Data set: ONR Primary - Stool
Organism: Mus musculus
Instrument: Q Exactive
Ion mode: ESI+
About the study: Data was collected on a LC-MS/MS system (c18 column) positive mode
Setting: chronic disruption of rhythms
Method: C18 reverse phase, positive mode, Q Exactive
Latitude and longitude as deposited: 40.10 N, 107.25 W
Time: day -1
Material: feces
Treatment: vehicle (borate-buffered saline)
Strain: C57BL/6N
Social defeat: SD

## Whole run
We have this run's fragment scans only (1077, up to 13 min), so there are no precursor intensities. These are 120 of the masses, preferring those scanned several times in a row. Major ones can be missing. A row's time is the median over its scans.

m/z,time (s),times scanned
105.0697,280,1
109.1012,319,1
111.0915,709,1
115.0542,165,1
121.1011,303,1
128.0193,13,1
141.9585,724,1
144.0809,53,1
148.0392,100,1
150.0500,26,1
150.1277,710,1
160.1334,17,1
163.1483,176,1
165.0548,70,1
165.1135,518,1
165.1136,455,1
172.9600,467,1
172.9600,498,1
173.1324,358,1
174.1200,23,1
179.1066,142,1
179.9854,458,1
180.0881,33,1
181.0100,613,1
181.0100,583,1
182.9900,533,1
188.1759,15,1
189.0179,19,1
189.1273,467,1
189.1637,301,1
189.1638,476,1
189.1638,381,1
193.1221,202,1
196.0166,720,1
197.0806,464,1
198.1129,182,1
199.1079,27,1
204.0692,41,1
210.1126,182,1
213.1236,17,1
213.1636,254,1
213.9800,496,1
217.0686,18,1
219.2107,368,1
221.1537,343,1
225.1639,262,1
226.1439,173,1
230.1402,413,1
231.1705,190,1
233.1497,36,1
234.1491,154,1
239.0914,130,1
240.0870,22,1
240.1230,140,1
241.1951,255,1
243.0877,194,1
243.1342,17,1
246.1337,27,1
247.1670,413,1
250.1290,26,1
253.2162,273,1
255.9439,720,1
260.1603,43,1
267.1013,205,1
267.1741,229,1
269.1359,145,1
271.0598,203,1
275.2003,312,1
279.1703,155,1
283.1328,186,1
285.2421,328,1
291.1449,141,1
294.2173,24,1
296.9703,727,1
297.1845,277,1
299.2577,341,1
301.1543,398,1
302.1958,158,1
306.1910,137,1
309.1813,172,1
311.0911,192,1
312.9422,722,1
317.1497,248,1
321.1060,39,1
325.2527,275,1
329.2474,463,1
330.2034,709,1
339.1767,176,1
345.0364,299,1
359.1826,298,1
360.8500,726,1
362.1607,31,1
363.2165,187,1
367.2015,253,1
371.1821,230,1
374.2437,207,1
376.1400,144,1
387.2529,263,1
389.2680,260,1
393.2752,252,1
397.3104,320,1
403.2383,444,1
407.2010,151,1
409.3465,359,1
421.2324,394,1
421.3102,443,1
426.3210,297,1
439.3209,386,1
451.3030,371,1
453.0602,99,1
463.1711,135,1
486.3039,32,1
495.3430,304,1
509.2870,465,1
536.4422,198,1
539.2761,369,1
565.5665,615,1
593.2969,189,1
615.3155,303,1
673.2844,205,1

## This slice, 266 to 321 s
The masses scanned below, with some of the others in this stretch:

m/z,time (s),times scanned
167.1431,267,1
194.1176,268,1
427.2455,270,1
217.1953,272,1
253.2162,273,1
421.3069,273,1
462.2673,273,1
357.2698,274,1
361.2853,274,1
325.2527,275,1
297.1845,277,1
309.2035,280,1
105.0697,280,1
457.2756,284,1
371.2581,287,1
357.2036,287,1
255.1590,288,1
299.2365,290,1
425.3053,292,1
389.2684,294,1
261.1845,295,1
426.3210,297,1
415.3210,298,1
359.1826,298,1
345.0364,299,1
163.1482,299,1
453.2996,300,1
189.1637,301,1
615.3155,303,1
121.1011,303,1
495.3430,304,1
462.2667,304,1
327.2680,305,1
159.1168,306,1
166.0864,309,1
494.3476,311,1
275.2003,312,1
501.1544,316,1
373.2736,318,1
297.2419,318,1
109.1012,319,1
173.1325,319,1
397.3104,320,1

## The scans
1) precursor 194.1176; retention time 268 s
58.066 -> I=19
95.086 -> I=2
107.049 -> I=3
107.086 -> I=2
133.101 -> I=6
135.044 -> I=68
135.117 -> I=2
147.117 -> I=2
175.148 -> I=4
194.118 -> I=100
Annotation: [M]+ of C11H16NO2; best candidate, uncertain: (4-carboxyphenyl)methyl-trimethylazanium, C[N+](C)(C)Cc1ccc(C(=O)O)cc1.
Possible structures for C11H16NO2 [M]+ (probability): (4-carboxyphenyl)methyl-trimethylazanium, C[N+](C)(C)Cc1ccc(C(=O)O)cc1 0.56; (3-carboxyphenyl)methyl-trimethylazanium, C[N+](C)(C)Cc1cccc(C(=O)O)c1 0.06; not listed 0.38
Peak assignments: m/z 58.066 C3H8N+; m/z 107.049 C7H7O+; m/z 133.101 C10H13+; m/z 135.044 C8H7O2+; m/z 194.118 C11H16NO2+ (precursor)

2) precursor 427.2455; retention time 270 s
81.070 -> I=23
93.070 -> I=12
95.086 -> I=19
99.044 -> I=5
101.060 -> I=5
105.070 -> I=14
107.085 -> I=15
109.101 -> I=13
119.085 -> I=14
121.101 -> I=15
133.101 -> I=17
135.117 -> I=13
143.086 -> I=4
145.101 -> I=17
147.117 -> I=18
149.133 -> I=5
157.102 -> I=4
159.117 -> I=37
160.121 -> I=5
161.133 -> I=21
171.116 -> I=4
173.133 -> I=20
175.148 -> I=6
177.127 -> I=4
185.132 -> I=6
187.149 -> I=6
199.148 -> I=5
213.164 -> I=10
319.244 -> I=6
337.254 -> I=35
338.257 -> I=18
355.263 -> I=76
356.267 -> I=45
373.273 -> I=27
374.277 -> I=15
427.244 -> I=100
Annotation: Best ion formula, uncertain: C24H36NaO5+. A better scan would help confirm this.
Peak assignments: m/z 81.070 C6H9+; m/z 93.070 C7H9+; m/z 95.086 C7H11+; m/z 99.044 C5H7O2+; m/z 101.060 C5H9O2+; m/z 105.070 C8H9+; m/z 107.085 C8H11+; m/z 109.101 C8H13+; m/z 119.085 C9H11+; m/z 121.101 C9H13+; m/z 133.101 C10H13+; m/z 135.117 C10H15+; m/z 143.086 C11H11+; m/z 145.101 C11H13+; m/z 147.117 C11H15+; m/z 149.133 C11H17+; m/z 157.102 C12H13+; m/z 159.117 C12H15+; m/z 161.133 C12H17+; m/z 171.116 C13H15+; m/z 173.133 C13H17+; m/z 175.148 C13H19+; m/z 177.127 C12H17O+; m/z 185.132 C14H17+; m/z 187.149 C14H19+; m/z 199.148 C15H19+; m/z 213.164 C16H21+; m/z 427.244 C24H36NaO5+ (precursor)

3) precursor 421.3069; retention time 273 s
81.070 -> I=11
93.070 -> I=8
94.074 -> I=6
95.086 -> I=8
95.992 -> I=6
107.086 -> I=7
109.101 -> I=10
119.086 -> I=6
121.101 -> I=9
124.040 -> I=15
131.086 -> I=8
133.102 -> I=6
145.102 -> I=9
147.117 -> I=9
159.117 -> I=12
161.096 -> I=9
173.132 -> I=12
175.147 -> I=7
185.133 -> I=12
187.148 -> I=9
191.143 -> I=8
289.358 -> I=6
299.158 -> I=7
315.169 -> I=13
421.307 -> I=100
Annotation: Best ion formula, uncertain: C27H42NaO2+. Another ion of the same compound would help confirm this.
Peak assignments: m/z 81.070 C6H9+; m/z 93.070 C7H9+; m/z 95.086 C7H11+; m/z 107.086 C8H11+; m/z 109.101 C8H13+; m/z 119.086 C9H11+; m/z 121.101 C9H13+; m/z 131.086 C10H11+; m/z 133.102 C10H13+; m/z 145.102 C11H13+; m/z 147.117 C11H15+; m/z 159.117 C12H15+; m/z 161.096 C11H13O+; m/z 173.132 C13H17+; m/z 185.133 C14H17+; m/z 187.148 C14H19+; m/z 191.143 C13H19O+; m/z 421.307 C27H42NaO2+ (precursor)

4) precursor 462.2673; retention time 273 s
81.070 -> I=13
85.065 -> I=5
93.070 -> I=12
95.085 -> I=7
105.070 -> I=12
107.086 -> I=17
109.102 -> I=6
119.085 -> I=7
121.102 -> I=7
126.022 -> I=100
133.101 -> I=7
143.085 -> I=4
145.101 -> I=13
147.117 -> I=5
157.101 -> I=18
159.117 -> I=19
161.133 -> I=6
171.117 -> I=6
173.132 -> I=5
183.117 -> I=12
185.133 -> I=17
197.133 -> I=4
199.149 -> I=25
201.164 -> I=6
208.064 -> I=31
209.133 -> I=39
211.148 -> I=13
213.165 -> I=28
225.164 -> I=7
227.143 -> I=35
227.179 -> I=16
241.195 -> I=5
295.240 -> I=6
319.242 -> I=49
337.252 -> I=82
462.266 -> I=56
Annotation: Best ion formula, uncertain: C26H40NO4S+.
Peak assignments: m/z 81.070 C6H9+; m/z 85.065 C5H9O+; m/z 93.070 C7H9+; m/z 95.085 C7H11+; m/z 105.070 C8H9+; m/z 107.086 C8H11+; m/z 109.102 C8H13+; m/z 119.085 C9H11+; m/z 121.102 C9H13+; m/z 126.022 C2H8NO3S+; m/z 133.101 C10H13+; m/z 143.085 C11H11+; m/z 145.101 C11H13+; m/z 147.117 C11H15+; m/z 157.101 C12H13+; m/z 159.117 C12H15+; m/z 161.133 C12H17+; m/z 171.117 C13H15+; m/z 173.132 C13H17+; m/z 183.117 C14H15+; m/z 185.133 C14H17+; m/z 197.133 C15H17+; m/z 199.149 C15H19+; m/z 201.164 C15H21+; m/z 208.064 C7H14NO4S+; m/z 209.133 C16H17+; m/z 211.148 C16H19+; m/z 213.165 C16H21+; m/z 225.164 C17H21+; m/z 227.143 C16H19O+; m/z 227.179 C17H23+; m/z 241.195 C18H25+; m/z 319.242 C24H31+; m/z 337.252 C24H33O+; m/z 462.266 C26H40NO4S+ (precursor)

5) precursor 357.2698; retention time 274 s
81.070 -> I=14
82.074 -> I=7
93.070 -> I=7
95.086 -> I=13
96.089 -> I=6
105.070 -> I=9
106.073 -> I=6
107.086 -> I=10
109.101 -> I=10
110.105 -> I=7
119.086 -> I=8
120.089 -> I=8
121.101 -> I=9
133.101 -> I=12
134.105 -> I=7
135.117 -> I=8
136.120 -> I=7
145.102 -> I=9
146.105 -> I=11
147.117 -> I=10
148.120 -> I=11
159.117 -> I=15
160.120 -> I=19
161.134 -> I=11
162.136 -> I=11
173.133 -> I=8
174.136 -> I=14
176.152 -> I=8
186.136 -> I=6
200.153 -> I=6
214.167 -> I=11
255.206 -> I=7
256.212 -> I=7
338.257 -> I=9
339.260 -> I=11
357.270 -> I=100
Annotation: Losses from the precursor: H2O to 339.260. Fragments with one fitting formula: 147.117 C11H15+, 145.102 C11H13+, 135.117 C10H15+, 133.101 C10H13+, 121.101 C9H13+, 119.086 C9H11+, 109.101 C8H13+, 107.086 C8H11+, 105.070 C8H9+, 95.086 C7H11+, 93.070 C7H9+, 81.070 C6H9+.

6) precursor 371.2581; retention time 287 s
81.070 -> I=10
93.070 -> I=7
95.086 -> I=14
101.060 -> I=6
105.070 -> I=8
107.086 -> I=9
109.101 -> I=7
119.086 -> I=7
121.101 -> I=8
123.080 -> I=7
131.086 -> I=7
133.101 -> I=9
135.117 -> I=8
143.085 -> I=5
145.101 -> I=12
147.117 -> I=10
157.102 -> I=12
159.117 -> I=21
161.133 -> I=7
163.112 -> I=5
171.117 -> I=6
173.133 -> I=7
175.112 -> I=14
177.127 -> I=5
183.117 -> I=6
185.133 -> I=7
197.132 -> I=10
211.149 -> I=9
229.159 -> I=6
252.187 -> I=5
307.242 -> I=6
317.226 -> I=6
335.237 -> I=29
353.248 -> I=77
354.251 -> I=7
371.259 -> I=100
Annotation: Composition C24H35O3+; not identified further. Likely class: Steroids and steroid derivatives.
Peak assignments: m/z 81.070 C6H9+; m/z 93.070 C7H9+; m/z 95.086 C7H11+; m/z 101.060 C5H9O2+; m/z 105.070 C8H9+; m/z 107.086 C8H11+; m/z 109.101 C8H13+; m/z 119.086 C9H11+; m/z 121.101 C9H13+; m/z 123.080 C8H11O+; m/z 131.086 C10H11+; m/z 133.101 C10H13+; m/z 135.117 C10H15+; m/z 143.085 C11H11+; m/z 145.101 C11H13+; m/z 147.117 C11H15+; m/z 157.102 C12H13+; m/z 159.117 C12H15+; m/z 161.133 C12H17+; m/z 163.112 C11H15O+; m/z 171.117 C13H15+; m/z 173.133 C13H17+; m/z 175.112 C12H15O+; m/z 177.127 C12H17O+; m/z 183.117 C14H15+; m/z 185.133 C14H17+; m/z 197.132 C15H17+; m/z 211.149 C16H19+; m/z 229.159 C16H21O+; m/z 307.242 C23H31+; m/z 317.226 C24H29+; m/z 335.237 C24H31O+; m/z 353.248 C24H33O2+; m/z 371.259 C24H35O3+ (precursor)

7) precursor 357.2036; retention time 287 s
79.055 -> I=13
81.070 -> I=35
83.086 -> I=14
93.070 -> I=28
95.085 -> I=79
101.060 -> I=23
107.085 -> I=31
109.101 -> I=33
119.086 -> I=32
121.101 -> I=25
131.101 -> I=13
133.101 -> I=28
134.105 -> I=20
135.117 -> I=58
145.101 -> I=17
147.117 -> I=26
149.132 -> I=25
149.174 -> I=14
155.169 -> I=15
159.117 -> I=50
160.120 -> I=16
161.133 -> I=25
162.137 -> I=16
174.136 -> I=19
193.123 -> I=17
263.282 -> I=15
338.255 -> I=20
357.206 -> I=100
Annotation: C20H30NaO4+; most likely C20H30O4 as [M+Na]+. No structure assigned.
Peak assignments: m/z 79.055 C6H7+; m/z 81.070 C6H9+; m/z 83.086 C6H11+; m/z 93.070 C7H9+; m/z 95.085 C7H11+; m/z 101.060 C5H9O2+; m/z 107.085 C8H11+; m/z 109.101 C8H13+; m/z 119.086 C9H11+; m/z 121.101 C9H13+; m/z 133.101 C10H13+; m/z 135.117 C10H15+; m/z 145.101 C11H13+; m/z 147.117 C11H15+; m/z 149.132 C11H17+; m/z 159.117 C12H15+; m/z 161.133 C12H17+; m/z 193.123 C12H17O2+; m/z 357.206 C20H30NaO4+ (precursor)

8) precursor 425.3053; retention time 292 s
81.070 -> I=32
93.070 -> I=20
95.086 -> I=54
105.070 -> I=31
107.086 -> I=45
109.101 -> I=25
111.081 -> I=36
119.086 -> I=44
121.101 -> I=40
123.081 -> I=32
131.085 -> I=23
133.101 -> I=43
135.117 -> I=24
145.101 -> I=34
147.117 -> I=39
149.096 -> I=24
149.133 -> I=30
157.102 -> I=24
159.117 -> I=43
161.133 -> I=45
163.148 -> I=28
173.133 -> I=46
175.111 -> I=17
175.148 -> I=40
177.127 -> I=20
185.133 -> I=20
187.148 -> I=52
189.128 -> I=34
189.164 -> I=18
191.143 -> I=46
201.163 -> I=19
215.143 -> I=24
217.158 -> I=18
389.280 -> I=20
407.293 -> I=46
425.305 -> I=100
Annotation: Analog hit: a known compound | COC(=O)C1(C)CCC2(C)CCC3(C)C(=C2C1)CC(=O)C1C2(C)CCC(=O)C(C)(C)C2CCC13C | [M+H]+ | delta -58.0419 | -C3H6O. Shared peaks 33, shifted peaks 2. So [M+H]+ of C28H40O3. Treat the relationship as a lead only.
Peak assignments: m/z 81.070 C6H9+; m/z 93.070 C7H9+; m/z 95.086 C7H11+; m/z 105.070 C8H9+; m/z 107.086 C8H11+; m/z 109.101 C8H13+; m/z 119.086 C9H11+; m/z 121.101 C9H13+; m/z 123.081 C8H11O+; m/z 131.085 C10H11+; m/z 133.101 C10H13+; m/z 135.117 C10H15+; m/z 145.101 C11H13+; m/z 147.117 C11H15+; m/z 149.096 C10H13O+; m/z 149.133 C11H17+; m/z 157.102 C12H13+; m/z 159.117 C12H15+; m/z 161.133 C12H17+; m/z 163.148 C12H19+; m/z 173.133 C13H17+; m/z 175.111 C12H15O+; m/z 175.148 C13H19+; m/z 177.127 C12H17O+; m/z 187.148 C14H19+; m/z 189.164 C14H21+; m/z 215.143 C15H19O+; m/z 217.158 C15H21O+; m/z 407.293 C28H39O2+; m/z 425.305 C28H41O3+ (precursor)

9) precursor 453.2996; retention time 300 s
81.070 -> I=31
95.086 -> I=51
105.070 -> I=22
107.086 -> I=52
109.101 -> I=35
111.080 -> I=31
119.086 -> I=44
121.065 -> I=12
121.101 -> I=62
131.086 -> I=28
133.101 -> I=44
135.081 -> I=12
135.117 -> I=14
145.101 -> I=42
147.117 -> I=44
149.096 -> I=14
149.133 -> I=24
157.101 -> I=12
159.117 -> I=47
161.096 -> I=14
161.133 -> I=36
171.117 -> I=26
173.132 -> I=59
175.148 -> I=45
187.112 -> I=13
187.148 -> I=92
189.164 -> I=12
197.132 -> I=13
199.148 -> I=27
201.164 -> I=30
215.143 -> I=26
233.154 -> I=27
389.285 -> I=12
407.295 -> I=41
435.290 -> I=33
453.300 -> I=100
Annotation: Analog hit: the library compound | COC(=O)C1(C)CCC2(C)CCC3(C)C(=C2C1)CC(=O)C1C2(C)CCC(=O)C(C)(C)C2CCC13C | [M+H]+ | delta -30.0470 | -C2H6. 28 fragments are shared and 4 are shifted. Ion C29H41O4+, neutral C29H40O4. The scaffold is a hypothesis.
Peak assignments: m/z 81.070 C6H9+; m/z 95.086 C7H11+; m/z 105.070 C8H9+; m/z 107.086 C8H11+; m/z 109.101 C8H13+; m/z 119.086 C9H11+; m/z 121.065 C8H9O+; m/z 121.101 C9H13+; m/z 131.086 C10H11+; m/z 133.101 C10H13+; m/z 135.081 C9H11O+; m/z 135.117 C10H15+; m/z 145.101 C11H13+; m/z 147.117 C11H15+; m/z 149.096 C10H13O+; m/z 149.133 C11H17+; m/z 157.101 C12H13+; m/z 159.117 C12H15+; m/z 161.096 C11H13O+; m/z 161.133 C12H17+; m/z 171.117 C13H15+; m/z 173.132 C13H17+; m/z 175.148 C13H19+; m/z 187.112 C13H15O+; m/z 187.148 C14H19+; m/z 189.164 C14H21+; m/z 197.132 C15H17+; m/z 199.148 C15H19+; m/z 215.143 C15H19O+; m/z 233.154 C15H21O2+; m/z 435.290 C29H39O3+; m/z 453.300 C29H41O4+ (precursor)

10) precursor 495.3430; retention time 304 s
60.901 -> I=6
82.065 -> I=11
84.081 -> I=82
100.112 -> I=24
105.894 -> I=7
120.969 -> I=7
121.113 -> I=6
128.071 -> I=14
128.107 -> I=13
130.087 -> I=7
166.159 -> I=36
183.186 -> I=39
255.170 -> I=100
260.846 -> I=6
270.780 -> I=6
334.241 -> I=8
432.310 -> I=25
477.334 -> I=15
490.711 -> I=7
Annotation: Composition C27H47N2O6+; not identified further. Likely class: Carboxylic acids and derivatives.
Peak assignments: m/z 82.065 C5H8N+; m/z 84.081 C5H10N+; m/z 100.112 C6H14N+; m/z 128.071 C6H10NO2+; m/z 128.107 C7H14NO+; m/z 130.087 C6H12NO2+; m/z 166.159 C11H20N+; m/z 183.186 C11H23N2+; m/z 255.170 C13H23N2O3+; m/z 432.310 C26H42NO4+; m/z 477.334 C27H45N2O5+

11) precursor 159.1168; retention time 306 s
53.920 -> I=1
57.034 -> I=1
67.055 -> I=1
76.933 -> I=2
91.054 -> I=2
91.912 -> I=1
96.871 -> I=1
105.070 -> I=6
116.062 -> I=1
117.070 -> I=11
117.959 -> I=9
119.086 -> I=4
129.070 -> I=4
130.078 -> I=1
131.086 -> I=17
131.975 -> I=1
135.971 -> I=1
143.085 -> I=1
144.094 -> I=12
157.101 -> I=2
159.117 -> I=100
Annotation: Composition C12H15+; not identified further.
Peak assignments: m/z 67.055 C5H7+; m/z 91.054 C7H7+; m/z 105.070 C8H9+; m/z 117.070 C9H9+; m/z 119.086 C9H11+; m/z 129.070 C10H9+; m/z 131.086 C10H11+; m/z 143.085 C11H11+; m/z 144.094 C11H12+•; m/z 159.117 C12H15+ (precursor)

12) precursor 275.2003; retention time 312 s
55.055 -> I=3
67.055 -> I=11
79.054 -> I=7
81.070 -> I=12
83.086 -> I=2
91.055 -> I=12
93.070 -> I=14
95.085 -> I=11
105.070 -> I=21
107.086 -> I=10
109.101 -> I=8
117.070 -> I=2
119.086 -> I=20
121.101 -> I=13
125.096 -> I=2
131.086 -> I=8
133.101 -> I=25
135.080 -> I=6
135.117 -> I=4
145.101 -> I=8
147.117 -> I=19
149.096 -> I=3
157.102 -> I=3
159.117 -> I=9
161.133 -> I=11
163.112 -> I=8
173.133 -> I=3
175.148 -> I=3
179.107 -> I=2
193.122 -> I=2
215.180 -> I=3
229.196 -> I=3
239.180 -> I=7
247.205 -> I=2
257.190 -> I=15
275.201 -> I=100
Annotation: Composition C18H27O2+; not identified further. Likely class: Fatty Acyls.
Peak assignments: m/z 55.055 C4H7+; m/z 67.055 C5H7+; m/z 79.054 C6H7+; m/z 81.070 C6H9+; m/z 83.086 C6H11+; m/z 91.055 C7H7+; m/z 93.070 C7H9+; m/z 95.085 C7H11+; m/z 105.070 C8H9+; m/z 107.086 C8H11+; m/z 109.101 C8H13+; m/z 117.070 C9H9+; m/z 119.086 C9H11+; m/z 121.101 C9H13+; m/z 125.096 C8H13O+; m/z 131.086 C10H11+; m/z 133.101 C10H13+; m/z 135.080 C9H11O+; m/z 135.117 C10H15+; m/z 145.101 C11H13+; m/z 147.117 C11H15+; m/z 149.096 C10H13O+; m/z 157.102 C12H13+; m/z 159.117 C12H15+; m/z 161.133 C12H17+; m/z 163.112 C11H15O+; m/z 173.133 C13H17+; m/z 175.148 C13H19+; m/z 179.107 C11H15O2+; m/z 193.122 C12H17O2+; m/z 215.180 C16H23+; m/z 239.180 C18H23+; m/z 247.205 C17H27O+; m/z 257.190 C18H25O+; m/z 275.201 C18H27O2+ (precursor)

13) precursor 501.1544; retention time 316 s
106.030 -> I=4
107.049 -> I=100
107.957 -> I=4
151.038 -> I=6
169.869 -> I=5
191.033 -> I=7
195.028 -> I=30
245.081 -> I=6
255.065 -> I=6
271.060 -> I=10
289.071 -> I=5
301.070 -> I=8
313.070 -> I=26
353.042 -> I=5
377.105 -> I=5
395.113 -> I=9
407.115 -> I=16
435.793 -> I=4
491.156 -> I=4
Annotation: C29H25O8+; most likely C29H24O8 as [M+H]+. No structure assigned. Likely class: Diarylheptanoids.
Possible structures for C29H24O8 [M+H]+ (probability): gericudranin D, O=C1c2c(O)c(Cc3ccc(O)cc3)c(O)c(Cc3ccc(O)cc3)c2OC(c2ccc(O)cc2)C1O 0.13; not listed 0.87
Peak assignments: m/z 107.049 C7H7O+; m/z 151.038 C8H7O3+; m/z 195.028 C9H7O5+; m/z 245.081 C14H13O4+; m/z 255.065 C15H11O4+; m/z 271.060 C15H11O5+; m/z 289.071 C15H13O6+; m/z 301.070 C16H13O6+; m/z 395.113 C22H19O7+; m/z 407.115 C23H19O7+

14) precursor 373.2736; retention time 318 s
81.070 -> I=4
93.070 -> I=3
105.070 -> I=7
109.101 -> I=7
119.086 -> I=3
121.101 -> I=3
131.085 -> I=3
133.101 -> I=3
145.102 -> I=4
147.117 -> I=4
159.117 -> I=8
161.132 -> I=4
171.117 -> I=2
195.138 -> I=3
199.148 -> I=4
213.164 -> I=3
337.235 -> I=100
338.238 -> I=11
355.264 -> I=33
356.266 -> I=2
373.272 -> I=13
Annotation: Best ion formula, uncertain: C24H37O3+. Some main peaks are unassigned, so the spectrum may be mixed.

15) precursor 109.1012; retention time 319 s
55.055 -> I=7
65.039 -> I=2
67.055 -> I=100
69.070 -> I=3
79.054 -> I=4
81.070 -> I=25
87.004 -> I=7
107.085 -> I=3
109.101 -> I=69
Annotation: Composition C8H13+; not identified further.
Peak assignments: m/z 55.055 C4H7+; m/z 67.055 C5H7+; m/z 79.054 C6H7+; m/z 81.070 C6H9+; m/z 109.101 C8H13+ (precursor)

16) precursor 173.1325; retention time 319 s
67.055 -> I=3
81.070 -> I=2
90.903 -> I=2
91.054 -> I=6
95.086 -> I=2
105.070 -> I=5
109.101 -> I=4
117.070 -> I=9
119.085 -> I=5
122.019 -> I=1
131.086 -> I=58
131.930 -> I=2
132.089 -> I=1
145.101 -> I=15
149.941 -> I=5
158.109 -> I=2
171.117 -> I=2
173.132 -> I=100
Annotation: Composition C13H17+; not identified further. Possibly formed in the source.
Peak assignments: m/z 67.055 C5H7+; m/z 91.054 C7H7+; m/z 105.070 C8H9+; m/z 109.101 C8H13+; m/z 117.070 C9H9+; m/z 119.085 C9H11+; m/z 131.086 C10H11+; m/z 145.101 C11H13+; m/z 173.132 C13H17+ (precursor)

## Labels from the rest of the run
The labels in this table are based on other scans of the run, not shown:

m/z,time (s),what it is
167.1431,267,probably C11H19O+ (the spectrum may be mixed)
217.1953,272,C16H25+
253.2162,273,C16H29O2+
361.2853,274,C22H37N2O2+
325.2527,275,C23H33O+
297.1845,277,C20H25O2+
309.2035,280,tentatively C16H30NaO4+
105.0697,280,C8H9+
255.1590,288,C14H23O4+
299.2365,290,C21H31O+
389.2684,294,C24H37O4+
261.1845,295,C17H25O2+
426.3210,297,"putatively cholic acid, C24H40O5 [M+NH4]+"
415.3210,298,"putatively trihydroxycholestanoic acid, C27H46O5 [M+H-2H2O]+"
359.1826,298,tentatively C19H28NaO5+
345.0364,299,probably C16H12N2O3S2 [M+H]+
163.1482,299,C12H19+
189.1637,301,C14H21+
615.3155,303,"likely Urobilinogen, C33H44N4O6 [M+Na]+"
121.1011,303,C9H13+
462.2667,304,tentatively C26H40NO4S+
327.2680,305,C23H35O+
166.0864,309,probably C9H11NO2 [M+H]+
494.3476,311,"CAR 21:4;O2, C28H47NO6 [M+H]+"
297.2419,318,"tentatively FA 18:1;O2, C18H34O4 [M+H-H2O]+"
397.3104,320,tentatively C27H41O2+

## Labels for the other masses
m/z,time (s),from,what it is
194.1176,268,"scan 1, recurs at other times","tentatively (4-carboxyphenyl)methyl-trimethylazanium, C11H16NO2 [M]+, usually a lab contaminant (perhaps background, or a peak's tail)"
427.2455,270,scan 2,tentatively C24H36NaO5+
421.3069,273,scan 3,tentatively C27H42NaO2+
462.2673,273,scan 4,tentatively C26H40NO4S+
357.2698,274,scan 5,not assigned
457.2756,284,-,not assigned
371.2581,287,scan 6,C24H35O3+
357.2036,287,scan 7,probably C20H30O4 [M+Na]+
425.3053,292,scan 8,probably C28H40O3 [M+H]+
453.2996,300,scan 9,probably C29H40O4 [M+H]+
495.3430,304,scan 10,C27H47N2O6+
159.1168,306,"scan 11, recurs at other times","C12H15+ (perhaps background, or a peak's tail)"
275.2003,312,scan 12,C18H27O2+
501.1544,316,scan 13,probably C29H24O8 [M+H]+
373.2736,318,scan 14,tentatively C24H37O3+ (the spectrum may be mixed)
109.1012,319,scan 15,C8H13+
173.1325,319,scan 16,C13H17+